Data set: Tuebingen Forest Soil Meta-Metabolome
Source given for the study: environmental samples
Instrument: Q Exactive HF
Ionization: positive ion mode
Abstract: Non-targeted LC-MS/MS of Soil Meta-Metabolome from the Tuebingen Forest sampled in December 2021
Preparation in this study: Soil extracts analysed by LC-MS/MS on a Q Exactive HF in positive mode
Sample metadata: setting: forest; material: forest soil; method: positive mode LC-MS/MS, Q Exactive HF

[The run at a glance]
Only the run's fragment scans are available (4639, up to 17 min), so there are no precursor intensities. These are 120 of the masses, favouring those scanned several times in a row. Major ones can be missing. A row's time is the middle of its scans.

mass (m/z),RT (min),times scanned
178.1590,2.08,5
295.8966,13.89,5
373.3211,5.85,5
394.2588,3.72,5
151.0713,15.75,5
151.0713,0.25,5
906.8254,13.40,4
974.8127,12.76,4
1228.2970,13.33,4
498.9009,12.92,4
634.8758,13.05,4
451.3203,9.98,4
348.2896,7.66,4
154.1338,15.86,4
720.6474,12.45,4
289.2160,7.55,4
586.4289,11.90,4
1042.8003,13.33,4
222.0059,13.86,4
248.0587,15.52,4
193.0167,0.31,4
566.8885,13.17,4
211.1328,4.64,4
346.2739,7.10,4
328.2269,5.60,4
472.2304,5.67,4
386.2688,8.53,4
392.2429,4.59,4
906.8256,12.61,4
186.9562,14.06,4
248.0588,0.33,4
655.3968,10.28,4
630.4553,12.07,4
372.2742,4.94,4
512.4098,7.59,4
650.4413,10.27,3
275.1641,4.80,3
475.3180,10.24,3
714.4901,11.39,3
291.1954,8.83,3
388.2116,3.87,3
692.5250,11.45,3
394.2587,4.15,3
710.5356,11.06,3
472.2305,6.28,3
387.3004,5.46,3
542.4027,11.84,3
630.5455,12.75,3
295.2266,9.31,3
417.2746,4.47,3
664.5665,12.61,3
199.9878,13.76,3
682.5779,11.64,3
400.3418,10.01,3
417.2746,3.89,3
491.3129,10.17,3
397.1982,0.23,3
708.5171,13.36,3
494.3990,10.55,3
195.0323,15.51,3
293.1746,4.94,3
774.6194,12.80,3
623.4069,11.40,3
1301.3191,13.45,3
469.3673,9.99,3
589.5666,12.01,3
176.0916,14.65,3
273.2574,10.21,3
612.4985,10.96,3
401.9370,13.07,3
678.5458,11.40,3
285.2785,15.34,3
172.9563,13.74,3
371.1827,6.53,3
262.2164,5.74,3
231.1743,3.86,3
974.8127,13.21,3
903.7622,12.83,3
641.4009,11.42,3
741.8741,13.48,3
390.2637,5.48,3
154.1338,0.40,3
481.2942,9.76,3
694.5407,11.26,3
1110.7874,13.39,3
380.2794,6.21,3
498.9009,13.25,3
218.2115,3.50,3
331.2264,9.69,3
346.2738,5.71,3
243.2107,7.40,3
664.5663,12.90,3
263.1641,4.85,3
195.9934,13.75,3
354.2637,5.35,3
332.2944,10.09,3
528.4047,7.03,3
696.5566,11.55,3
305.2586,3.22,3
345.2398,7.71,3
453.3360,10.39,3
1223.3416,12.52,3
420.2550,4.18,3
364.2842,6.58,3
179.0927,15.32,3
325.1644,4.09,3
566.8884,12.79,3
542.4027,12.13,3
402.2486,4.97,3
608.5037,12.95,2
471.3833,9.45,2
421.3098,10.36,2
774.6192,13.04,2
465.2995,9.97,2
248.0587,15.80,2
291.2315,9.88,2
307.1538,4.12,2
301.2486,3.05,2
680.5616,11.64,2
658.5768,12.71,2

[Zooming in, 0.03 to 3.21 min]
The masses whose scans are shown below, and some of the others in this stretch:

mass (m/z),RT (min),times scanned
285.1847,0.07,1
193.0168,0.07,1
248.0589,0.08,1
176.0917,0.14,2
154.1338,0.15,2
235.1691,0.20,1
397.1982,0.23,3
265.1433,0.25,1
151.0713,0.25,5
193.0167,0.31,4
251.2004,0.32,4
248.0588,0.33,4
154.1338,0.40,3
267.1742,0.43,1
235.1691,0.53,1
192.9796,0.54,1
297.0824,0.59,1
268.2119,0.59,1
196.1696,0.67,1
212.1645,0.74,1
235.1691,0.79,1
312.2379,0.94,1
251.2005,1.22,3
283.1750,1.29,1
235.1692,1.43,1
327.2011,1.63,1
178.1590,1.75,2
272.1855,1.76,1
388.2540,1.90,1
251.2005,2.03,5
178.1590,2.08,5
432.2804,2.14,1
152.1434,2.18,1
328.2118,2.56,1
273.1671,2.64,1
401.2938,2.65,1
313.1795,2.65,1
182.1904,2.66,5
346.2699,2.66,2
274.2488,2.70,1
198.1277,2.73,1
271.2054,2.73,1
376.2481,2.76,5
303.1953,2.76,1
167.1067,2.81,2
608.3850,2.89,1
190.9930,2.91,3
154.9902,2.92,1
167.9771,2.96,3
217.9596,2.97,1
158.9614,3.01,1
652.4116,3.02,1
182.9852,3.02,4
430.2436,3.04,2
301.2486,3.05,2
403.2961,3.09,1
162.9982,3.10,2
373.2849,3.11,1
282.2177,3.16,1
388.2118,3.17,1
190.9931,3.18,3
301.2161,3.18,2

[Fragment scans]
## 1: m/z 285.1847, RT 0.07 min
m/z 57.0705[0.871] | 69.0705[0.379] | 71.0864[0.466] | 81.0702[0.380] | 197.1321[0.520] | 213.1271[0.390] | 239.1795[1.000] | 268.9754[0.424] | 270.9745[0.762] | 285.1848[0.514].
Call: Composition C19H25O2+; not identified further.
Assigned peaks:
285.1848 C19H25O2+ (precursor)
239.1795 C18H23+
213.1271 C15H17O+
197.1321 C15H17+
81.0702 C6H9+
71.0864 C5H11+
69.0705 C5H9+
57.0705 C4H9+

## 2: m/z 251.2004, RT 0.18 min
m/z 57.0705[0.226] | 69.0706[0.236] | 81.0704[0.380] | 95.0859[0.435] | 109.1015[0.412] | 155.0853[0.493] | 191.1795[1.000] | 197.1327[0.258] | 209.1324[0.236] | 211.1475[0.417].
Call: C16H27O2+; most likely C16H26O2 as [M+H]+. No structure assigned.
Assigned peaks:
191.1795 C14H23+
109.1015 C8H13+
95.0859 C7H11+
81.0704 C6H9+
69.0706 C5H9+
57.0705 C4H9+
Chance of each structure for C16H26O2 [M+H]+:
Sclareolide, CC1(C)CCCC2(C)C1CCC1(C)OC(=O)CC12: 0.12
CC1CCC2C(C)(C)CCCC23OC(=O)CC13C: 0.07
CC1CCC2C(C)(C)CCCC23CC(=O)OC13C: 0.05
CC1CC2C(C)(C)CCCC2(C)C2CC(=O)OC12: 0.04
other: 0.72

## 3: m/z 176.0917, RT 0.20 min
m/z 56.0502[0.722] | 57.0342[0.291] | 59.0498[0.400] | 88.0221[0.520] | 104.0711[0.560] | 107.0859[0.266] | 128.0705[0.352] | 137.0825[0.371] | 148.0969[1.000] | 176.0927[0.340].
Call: Composition C7H14NO4+; not identified further.
Assigned peaks:
176.0927 C7H14NO4+ (precursor)
148.0969 C6H14NO3+
128.0705 C6H10NO2+
104.0711 C4H10NO2+
59.0498 C3H7O+
57.0342 C3H5O+
56.0502 C3H6N+

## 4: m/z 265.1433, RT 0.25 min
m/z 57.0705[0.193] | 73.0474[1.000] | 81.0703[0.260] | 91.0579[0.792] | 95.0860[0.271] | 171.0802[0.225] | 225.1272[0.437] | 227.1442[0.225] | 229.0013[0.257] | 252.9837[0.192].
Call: Best ion formula, uncertain: C15H21O4+. Some main peaks are unassigned, so the spectrum may be mixed.

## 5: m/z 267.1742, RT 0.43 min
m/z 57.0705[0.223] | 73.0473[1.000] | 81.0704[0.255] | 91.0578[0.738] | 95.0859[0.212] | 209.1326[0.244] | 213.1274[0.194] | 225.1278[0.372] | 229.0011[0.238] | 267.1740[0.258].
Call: Best ion formula, uncertain: C19H23O+. The call may need more than this one scan.
Assigned peaks:
267.1740 C19H23O+ (precursor)
225.1278 C16H17O+
213.1274 C15H17O+
209.1326 C16H17+
95.0859 C7H11+
81.0704 C6H9+
57.0705 C4H9+

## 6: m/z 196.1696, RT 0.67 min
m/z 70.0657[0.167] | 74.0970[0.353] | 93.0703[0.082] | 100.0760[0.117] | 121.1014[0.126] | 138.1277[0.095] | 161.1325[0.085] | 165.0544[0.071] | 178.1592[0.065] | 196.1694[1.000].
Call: Composition C12H22NO+; not identified further.
Assigned peaks:
196.1694 C12H22NO+ (precursor)
178.1592 C12H20N+
161.1325 C12H17+
138.1277 C9H16N+
100.0760 C5H10NO+
93.0703 C7H9+
74.0970 C4H12N+
70.0657 C4H8N+

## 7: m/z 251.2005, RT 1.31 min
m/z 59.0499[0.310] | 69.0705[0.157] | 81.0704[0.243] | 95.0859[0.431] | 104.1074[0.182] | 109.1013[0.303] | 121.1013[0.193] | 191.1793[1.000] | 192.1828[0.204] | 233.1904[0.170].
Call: C16H27O2+; most likely C16H26O2 as [M+H]+. No structure assigned.
Assigned peaks:
233.1904 C16H25O+
191.1793 C14H23+
109.1013 C8H13+
95.0859 C7H11+
81.0704 C6H9+
69.0705 C5H9+
59.0499 C3H7O+
Chance of each structure for C16H26O2 [M+H]+:
Sclareolide, CC1(C)CCCC2(C)C1CCC1(C)OC(=O)CC12: 0.37
CC1CCC2C(C)(C)CCCC23CC(=O)OC13C: 0.04
CC1CC2C(C)(C)CCCC2(C)C2CC(=O)OC12: 0.04
CC1CCCC2(C)C1CCC(C)C21CCC(=O)O1: 0.03
other: 0.52

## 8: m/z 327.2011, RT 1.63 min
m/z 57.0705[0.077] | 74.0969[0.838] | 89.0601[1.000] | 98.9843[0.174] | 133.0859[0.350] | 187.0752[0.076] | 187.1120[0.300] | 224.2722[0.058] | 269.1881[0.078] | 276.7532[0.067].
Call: heptaethylene glycol, OCCOCCOCCOCCOCCOCCOCCO; C14H30O8, [M+H]+. No standard was run. Likely class: Organooxygen compounds.
Assigned peaks:
89.0601 C4H9O2+ (*CCOCCO)
57.0705 C4H9+
Chance of each structure for C14H30O8 [M+H]+:
heptaethylene glycol, OCCOCCOCCOCCOCCOCCOCCO: 0.94
other: 0.06

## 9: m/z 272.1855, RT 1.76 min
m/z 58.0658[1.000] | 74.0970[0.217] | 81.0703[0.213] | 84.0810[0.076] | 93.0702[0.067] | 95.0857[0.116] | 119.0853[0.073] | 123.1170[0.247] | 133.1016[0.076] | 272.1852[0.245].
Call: C14H26NO4+; most likely C14H25NO4 as [M+H]+. No structure assigned.
Assigned peaks:
272.1852 C14H26NO4+ (precursor)
119.0853 C9H11+
95.0857 C7H11+
93.0702 C7H9+
84.0810 C5H10N+
81.0703 C6H9+
74.0970 C4H12N+
58.0658 C3H8N+
Chance of each structure for C14H25NO4 [M+H]+:
COC(=O)CCC(=O)OC1CC(C)(C)NC(C)(C)C1: 0.25
CC1(C)CC(OC(=O)CCCC(=O)O)CC(C)(C)N1: 0.23
CC(CC(=O)OC1CC(C)(C)NC(C)(C)C1)C(=O)O: 0.04
other: 0.48

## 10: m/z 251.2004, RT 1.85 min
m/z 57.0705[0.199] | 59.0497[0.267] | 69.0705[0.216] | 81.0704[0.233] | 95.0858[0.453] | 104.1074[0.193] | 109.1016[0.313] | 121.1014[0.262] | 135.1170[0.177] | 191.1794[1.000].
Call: C16H27O2+; most likely C16H26O2 as [M+H]+. No structure assigned.
Assigned peaks:
191.1794 C14H23+
109.1016 C8H13+
95.0858 C7H11+
81.0704 C6H9+
69.0705 C5H9+
59.0497 C3H7O+
57.0705 C4H9+
Chance of each structure for C16H26O2 [M+H]+:
Sclareolide, CC1(C)CCCC2(C)C1CCC1(C)OC(=O)CC12: 0.37
CC1CCC2C(C)(C)CCCC23CC(=O)OC13C: 0.04
CC1CC2C(C)(C)CCCC2(C)C2CC(=O)OC12: 0.04
CC1CCCC2(C)C1CCC(C)C21CCC(=O)O1: 0.03
other: 0.52

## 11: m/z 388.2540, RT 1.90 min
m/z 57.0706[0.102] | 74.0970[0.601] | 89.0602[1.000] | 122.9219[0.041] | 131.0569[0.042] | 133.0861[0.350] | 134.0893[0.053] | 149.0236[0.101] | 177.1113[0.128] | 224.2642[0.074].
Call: Composition C16H38NO9+; not identified further. Likely class: Organooxygen compounds.
Assigned peaks:
149.0236 C8H5O3+
89.0602 C4H9O2+
57.0706 C4H9+

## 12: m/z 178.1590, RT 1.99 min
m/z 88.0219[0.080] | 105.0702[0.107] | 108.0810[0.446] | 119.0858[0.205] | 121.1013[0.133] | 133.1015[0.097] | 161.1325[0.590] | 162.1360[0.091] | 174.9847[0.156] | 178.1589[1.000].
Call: C12H20N+; most likely C12H19N as [M+H]+. No structure assigned.
Assigned peaks:
178.1589 C12H20N+ (precursor)
161.1325 C12H17+
119.0858 C9H11+
108.0810 C7H10N+
105.0702 C8H9+

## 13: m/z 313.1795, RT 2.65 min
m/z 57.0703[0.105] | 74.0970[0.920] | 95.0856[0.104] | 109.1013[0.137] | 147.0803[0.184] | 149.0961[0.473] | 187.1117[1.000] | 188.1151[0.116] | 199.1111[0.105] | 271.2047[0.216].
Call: C20H25O3+; most likely C20H24O3 as [M+H]+. No structure assigned.
Assigned peaks:
187.1117 C13H15O+
149.0961 C10H13O+
147.0803 C10H11O+
109.1013 C8H13+
95.0856 C7H11+
57.0703 C4H9+

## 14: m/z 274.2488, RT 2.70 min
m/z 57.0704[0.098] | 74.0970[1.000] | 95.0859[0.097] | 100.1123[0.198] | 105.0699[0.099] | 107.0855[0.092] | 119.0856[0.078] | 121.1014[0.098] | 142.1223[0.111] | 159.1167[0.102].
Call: Formula candidates: C14H32N3O2+ 0.44. Low-mass fragments fit 100.1123 C6H14N+, 74.0970 C4H12N+, 57.0704 C4H9+.

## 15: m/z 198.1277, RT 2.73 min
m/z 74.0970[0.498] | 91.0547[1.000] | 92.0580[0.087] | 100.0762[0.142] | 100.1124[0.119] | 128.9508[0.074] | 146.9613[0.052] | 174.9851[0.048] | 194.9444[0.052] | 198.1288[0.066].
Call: Composition C14H16N+; not identified further.
Assigned peaks:
198.1288 C14H16N+ (precursor)
91.0547 C7H7+

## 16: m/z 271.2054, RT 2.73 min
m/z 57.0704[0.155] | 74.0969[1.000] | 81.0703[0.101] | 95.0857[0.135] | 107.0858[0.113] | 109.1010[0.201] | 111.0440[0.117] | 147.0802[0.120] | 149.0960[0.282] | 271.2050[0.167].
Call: Composition C19H27O+; not identified further. Possibly formed in the source.
Assigned peaks:
271.2050 C19H27O+ (precursor)
149.0960 C10H13O+
147.0802 C10H11O+
109.1010 C8H13+
107.0858 C8H11+
95.0857 C7H11+
81.0703 C6H9+
57.0704 C4H9+

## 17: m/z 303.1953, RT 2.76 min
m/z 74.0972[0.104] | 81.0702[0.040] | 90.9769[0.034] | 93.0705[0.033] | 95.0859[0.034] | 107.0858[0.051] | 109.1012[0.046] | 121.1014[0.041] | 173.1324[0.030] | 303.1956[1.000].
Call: Composition C19H27O3+; not identified further.
Assigned peaks:
303.1956 C19H27O3+ (precursor)
109.1012 C8H13+
107.0858 C8H11+
95.0859 C7H11+
93.0705 C7H9+
81.0702 C6H9+

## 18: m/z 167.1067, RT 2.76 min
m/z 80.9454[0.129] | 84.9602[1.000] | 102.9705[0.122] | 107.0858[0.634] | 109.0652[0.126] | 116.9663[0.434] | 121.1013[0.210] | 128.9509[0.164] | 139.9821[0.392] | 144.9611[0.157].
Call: C10H15O2+; most likely C10H14O2 as [M+H]+. No structure assigned. Some main peaks are unassigned, so the spectrum may be mixed.

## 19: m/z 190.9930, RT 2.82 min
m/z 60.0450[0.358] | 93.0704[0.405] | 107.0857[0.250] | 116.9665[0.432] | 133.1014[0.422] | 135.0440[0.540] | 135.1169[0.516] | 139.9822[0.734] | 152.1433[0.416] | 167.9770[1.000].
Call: Likely inorganic or metal-containing ion.

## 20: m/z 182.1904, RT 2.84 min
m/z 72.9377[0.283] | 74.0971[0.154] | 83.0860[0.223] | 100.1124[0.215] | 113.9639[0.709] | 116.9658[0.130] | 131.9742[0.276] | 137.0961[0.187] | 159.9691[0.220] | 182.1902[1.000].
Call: Best ion formula, uncertain: C12H24N+. Some main peaks are unassigned, so the spectrum may be mixed.

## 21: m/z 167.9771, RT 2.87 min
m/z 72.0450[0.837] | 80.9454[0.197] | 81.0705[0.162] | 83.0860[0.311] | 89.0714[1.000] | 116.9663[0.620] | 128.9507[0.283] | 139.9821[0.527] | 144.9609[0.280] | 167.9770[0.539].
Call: Neutral losses: CO to 139.9821.

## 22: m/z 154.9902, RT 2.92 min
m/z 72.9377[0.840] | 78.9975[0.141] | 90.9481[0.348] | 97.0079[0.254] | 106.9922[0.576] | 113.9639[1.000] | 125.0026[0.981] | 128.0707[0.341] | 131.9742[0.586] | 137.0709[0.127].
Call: Probably not a sample metabolite as such: iron adduct ion, FeC4H7N2O+.

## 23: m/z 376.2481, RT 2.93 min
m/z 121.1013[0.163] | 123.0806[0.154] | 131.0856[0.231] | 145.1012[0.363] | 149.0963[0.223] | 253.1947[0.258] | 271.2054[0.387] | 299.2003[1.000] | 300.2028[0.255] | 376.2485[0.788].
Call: Composition C22H34NO4+; not identified further.
Assigned peaks:
376.2485 C22H34NO4+ (precursor)
299.2003 C20H27O2+
271.2054 C19H27O+
253.1947 C19H25+
149.0963 C10H13O+
123.0806 C8H11O+

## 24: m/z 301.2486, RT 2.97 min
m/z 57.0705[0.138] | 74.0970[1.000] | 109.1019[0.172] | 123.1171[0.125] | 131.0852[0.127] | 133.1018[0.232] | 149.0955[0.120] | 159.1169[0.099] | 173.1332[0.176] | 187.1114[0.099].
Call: Best ion formula, uncertain: C16H33N2O3+. This ion alone may not settle the call.
Assigned peaks:
149.0955 C10H13O+
109.1019 C8H13+
74.0970 C4H12N+
57.0705 C4H9+

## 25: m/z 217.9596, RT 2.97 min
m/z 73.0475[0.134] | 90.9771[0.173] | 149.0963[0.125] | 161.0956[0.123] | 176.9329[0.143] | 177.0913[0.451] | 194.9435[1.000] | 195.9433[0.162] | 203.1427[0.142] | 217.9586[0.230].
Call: Not annotated.

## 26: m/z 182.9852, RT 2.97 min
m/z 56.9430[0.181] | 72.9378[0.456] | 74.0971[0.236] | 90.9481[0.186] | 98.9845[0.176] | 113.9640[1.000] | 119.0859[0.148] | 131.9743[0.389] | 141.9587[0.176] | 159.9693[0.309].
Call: Probably not a sample metabolite as such: iron adduct ion, FeC5H7N2O2+. This scan alone may not settle the call.

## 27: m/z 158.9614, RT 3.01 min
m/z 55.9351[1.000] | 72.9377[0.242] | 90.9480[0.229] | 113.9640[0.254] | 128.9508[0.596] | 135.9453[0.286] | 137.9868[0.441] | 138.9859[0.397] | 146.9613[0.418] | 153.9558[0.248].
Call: Likely salt cluster ion.

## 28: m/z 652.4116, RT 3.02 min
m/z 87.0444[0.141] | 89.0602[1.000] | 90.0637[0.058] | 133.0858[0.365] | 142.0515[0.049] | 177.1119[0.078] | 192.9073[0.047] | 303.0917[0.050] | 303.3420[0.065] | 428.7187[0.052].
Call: [M+NH4]+ of C28H58O15, probably HO-PEG14-OH, OCCOCCOCCOCCOCCOCCOCCOCCOCCOCCOCCOCCOCCOCCO. Likely class: Organooxygen compounds.
Assigned peaks:
303.0917 C9H19O11+
177.1119 C8H17O4+ (*CCOCCOCCOCCO)
89.0602 C4H9O2+ (*CCOCCO)
87.0444 C4H7O2+
Chance of each structure for C28H58O15 [M+NH4]+:
HO-PEG14-OH, OCCOCCOCCOCCOCCOCCOCCOCCOCCOCCOCCOCCOCCOCCO: 0.84
other: 0.16

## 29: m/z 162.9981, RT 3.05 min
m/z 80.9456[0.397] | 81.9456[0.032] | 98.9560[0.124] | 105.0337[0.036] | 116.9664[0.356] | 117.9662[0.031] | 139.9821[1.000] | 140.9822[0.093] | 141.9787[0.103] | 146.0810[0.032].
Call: Likely inorganic or metal-containing ion.

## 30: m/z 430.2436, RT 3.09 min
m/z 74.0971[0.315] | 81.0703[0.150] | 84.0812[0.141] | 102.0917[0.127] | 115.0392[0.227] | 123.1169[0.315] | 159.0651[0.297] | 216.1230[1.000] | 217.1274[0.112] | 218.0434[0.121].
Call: Tentatively COC(=O)CCC(=O)OCCN1C(C)(C)CC(OC(=O)CCC(=O)OC)CC1(C)C or a related isomer (C21H35NO8, [M+H]+).
Assigned peaks:
218.0434 C8H10O7+•
216.1230 C10H18NO4+
159.0651 C7H11O4+
115.0392 C5H7O3+
102.0917 C5H12NO+
84.0812 C5H10N+
81.0703 C6H9+
74.0971 C4H12N+

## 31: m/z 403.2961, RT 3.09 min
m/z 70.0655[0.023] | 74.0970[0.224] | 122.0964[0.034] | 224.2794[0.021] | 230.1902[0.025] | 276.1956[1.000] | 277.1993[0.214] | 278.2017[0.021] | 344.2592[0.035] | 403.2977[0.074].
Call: Formula candidates: C24H39N2O3+ 0.20.

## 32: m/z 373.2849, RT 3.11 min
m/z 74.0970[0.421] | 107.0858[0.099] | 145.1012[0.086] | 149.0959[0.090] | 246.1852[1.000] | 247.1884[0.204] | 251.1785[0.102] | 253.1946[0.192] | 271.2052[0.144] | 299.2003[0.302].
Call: Low-mass fragments fit 149.0959 C10H13O+, 107.0858 C8H11+.

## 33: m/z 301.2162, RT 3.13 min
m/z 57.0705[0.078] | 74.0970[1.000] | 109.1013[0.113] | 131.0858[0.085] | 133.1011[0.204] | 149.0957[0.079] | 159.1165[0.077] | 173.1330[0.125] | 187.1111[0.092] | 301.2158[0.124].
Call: Composition C20H29O2+; not identified further. Some main peaks are unassigned, so the spectrum may be mixed.

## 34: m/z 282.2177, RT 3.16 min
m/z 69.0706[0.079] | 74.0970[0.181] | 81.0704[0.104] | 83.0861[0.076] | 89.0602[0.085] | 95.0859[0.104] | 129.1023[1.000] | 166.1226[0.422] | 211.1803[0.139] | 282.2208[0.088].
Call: Best ion formula, uncertain: C15H28N3O2+.
Assigned peaks:
282.2208 C15H28N3O2+ (precursor)
211.1803 C12H23N2O+
166.1226 C10H16NO+
129.1023 C6H13N2O+
95.0859 C7H11+
83.0861 C6H11+
81.0704 C6H9+
74.0970 C4H12N+
69.0706 C5H9+

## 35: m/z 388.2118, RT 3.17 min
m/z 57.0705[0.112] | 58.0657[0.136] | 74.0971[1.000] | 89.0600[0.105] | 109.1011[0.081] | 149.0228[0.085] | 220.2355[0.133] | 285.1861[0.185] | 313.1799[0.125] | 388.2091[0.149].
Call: Best ion formula, uncertain: C22H30NO5+.
Assigned peaks:
388.2091 C22H30NO5+ (precursor)
313.1799 C20H25O3+
285.1861 C19H25O2+
149.0228 C8H5O3+
109.1011 C8H13+
74.0971 C4H12N+
58.0657 C3H8N+
57.0705 C4H9+

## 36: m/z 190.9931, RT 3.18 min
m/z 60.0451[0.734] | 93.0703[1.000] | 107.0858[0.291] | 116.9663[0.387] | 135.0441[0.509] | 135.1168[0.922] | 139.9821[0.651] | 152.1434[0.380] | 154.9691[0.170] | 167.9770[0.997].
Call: Likely inorganic or metal-containing ion. This scan alone may not settle the call.

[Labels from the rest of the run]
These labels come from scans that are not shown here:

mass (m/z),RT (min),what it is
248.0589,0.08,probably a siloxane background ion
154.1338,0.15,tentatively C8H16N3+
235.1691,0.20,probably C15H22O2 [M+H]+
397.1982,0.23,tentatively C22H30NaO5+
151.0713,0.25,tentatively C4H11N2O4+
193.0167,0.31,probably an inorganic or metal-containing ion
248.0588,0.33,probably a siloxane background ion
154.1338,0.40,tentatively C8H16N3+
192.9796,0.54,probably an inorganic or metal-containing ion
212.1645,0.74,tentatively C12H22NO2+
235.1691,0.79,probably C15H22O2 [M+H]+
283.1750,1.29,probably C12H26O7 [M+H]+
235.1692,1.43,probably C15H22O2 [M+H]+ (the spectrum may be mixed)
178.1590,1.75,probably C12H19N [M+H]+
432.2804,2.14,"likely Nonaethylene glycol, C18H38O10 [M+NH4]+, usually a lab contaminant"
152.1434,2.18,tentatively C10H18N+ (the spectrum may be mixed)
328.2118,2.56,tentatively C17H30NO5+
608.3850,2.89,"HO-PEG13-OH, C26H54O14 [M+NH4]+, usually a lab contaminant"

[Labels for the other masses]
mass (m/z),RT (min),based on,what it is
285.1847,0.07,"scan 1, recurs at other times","C19H25O2+ (perhaps background, or a peak's tail)"
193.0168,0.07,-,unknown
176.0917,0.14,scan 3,C7H14NO4+
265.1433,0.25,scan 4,tentatively C15H21O4+ (the spectrum may be mixed)
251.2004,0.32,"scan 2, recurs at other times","probably C16H26O2 [M+H]+ (perhaps background, or a peak's tail)"
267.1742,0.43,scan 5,tentatively C19H23O+
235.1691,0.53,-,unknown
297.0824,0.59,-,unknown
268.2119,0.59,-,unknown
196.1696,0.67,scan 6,C12H22NO+
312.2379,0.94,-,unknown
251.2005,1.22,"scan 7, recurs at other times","probably C16H26O2 [M+H]+ (perhaps background, or a peak's tail)"
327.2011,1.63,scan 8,"heptaethylene glycol, C14H30O8 [M+H]+, usually a lab contaminant"
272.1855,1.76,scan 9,probably C14H25NO4 [M+H]+
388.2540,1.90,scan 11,C16H38NO9+
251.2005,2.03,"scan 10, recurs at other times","probably C16H26O2 [M+H]+ (perhaps background, or a peak's tail)"
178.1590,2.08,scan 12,probably C12H19N [M+H]+
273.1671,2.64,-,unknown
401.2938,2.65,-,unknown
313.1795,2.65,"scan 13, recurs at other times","probably C20H24O3 [M+H]+ (perhaps background, or a peak's tail)"
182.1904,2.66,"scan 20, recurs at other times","tentatively C12H24N+ (the spectrum may be mixed) (perhaps background, or a peak's tail)"
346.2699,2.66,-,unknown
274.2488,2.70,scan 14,unknown
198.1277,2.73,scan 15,C14H16N+
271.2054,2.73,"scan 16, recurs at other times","probably C19H27O+ (perhaps background, or a peak's tail)"
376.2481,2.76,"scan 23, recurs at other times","C22H34NO4+ (perhaps background, or a peak's tail)"
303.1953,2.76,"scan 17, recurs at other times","C19H27O3+ (perhaps background, or a peak's tail)"
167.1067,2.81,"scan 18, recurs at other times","probably C10H14O2 [M+H]+ (the spectrum may be mixed) (perhaps background, or a peak's tail)"
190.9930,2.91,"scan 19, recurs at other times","probably an inorganic or metal-containing ion (perhaps background, or a peak's tail)"
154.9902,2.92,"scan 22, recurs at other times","probably an iron adduct ion (perhaps background, or a peak's tail)"
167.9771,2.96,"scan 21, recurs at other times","unknown (perhaps background, or a peak's tail)"
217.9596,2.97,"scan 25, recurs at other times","unknown (perhaps background, or a peak's tail)"
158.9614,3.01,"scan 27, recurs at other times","probably a salt cluster ion (perhaps background, or a peak's tail)"
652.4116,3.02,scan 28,"likely HO-PEG14-OH, C28H58O15 [M+NH4]+, usually a lab contaminant"
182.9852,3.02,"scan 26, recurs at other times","probably an iron adduct ion (perhaps background, or a peak's tail)"
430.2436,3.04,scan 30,"tentatively COC(=O)CCC(=O)OCCN1C(C)(C)CC(OC(=O)CCC(=O)OC)CC1(C)C or an isomer, C21H35NO8 [M+H]+, usually a lab contaminant"
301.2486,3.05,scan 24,tentatively C16H33N2O3+
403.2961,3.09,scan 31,unknown
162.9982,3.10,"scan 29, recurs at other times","probably an inorganic or metal-containing ion (perhaps background, or a peak's tail)"
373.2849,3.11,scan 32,unknown
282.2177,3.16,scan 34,tentatively C15H28N3O2+
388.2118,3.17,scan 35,tentatively C22H30NO5+
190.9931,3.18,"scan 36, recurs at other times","probably an inorganic or metal-containing ion (perhaps background, or a peak's tail)"
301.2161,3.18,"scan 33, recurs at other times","probably C20H29O2+ (the spectrum may be mixed) (perhaps background, or a peak's tail)"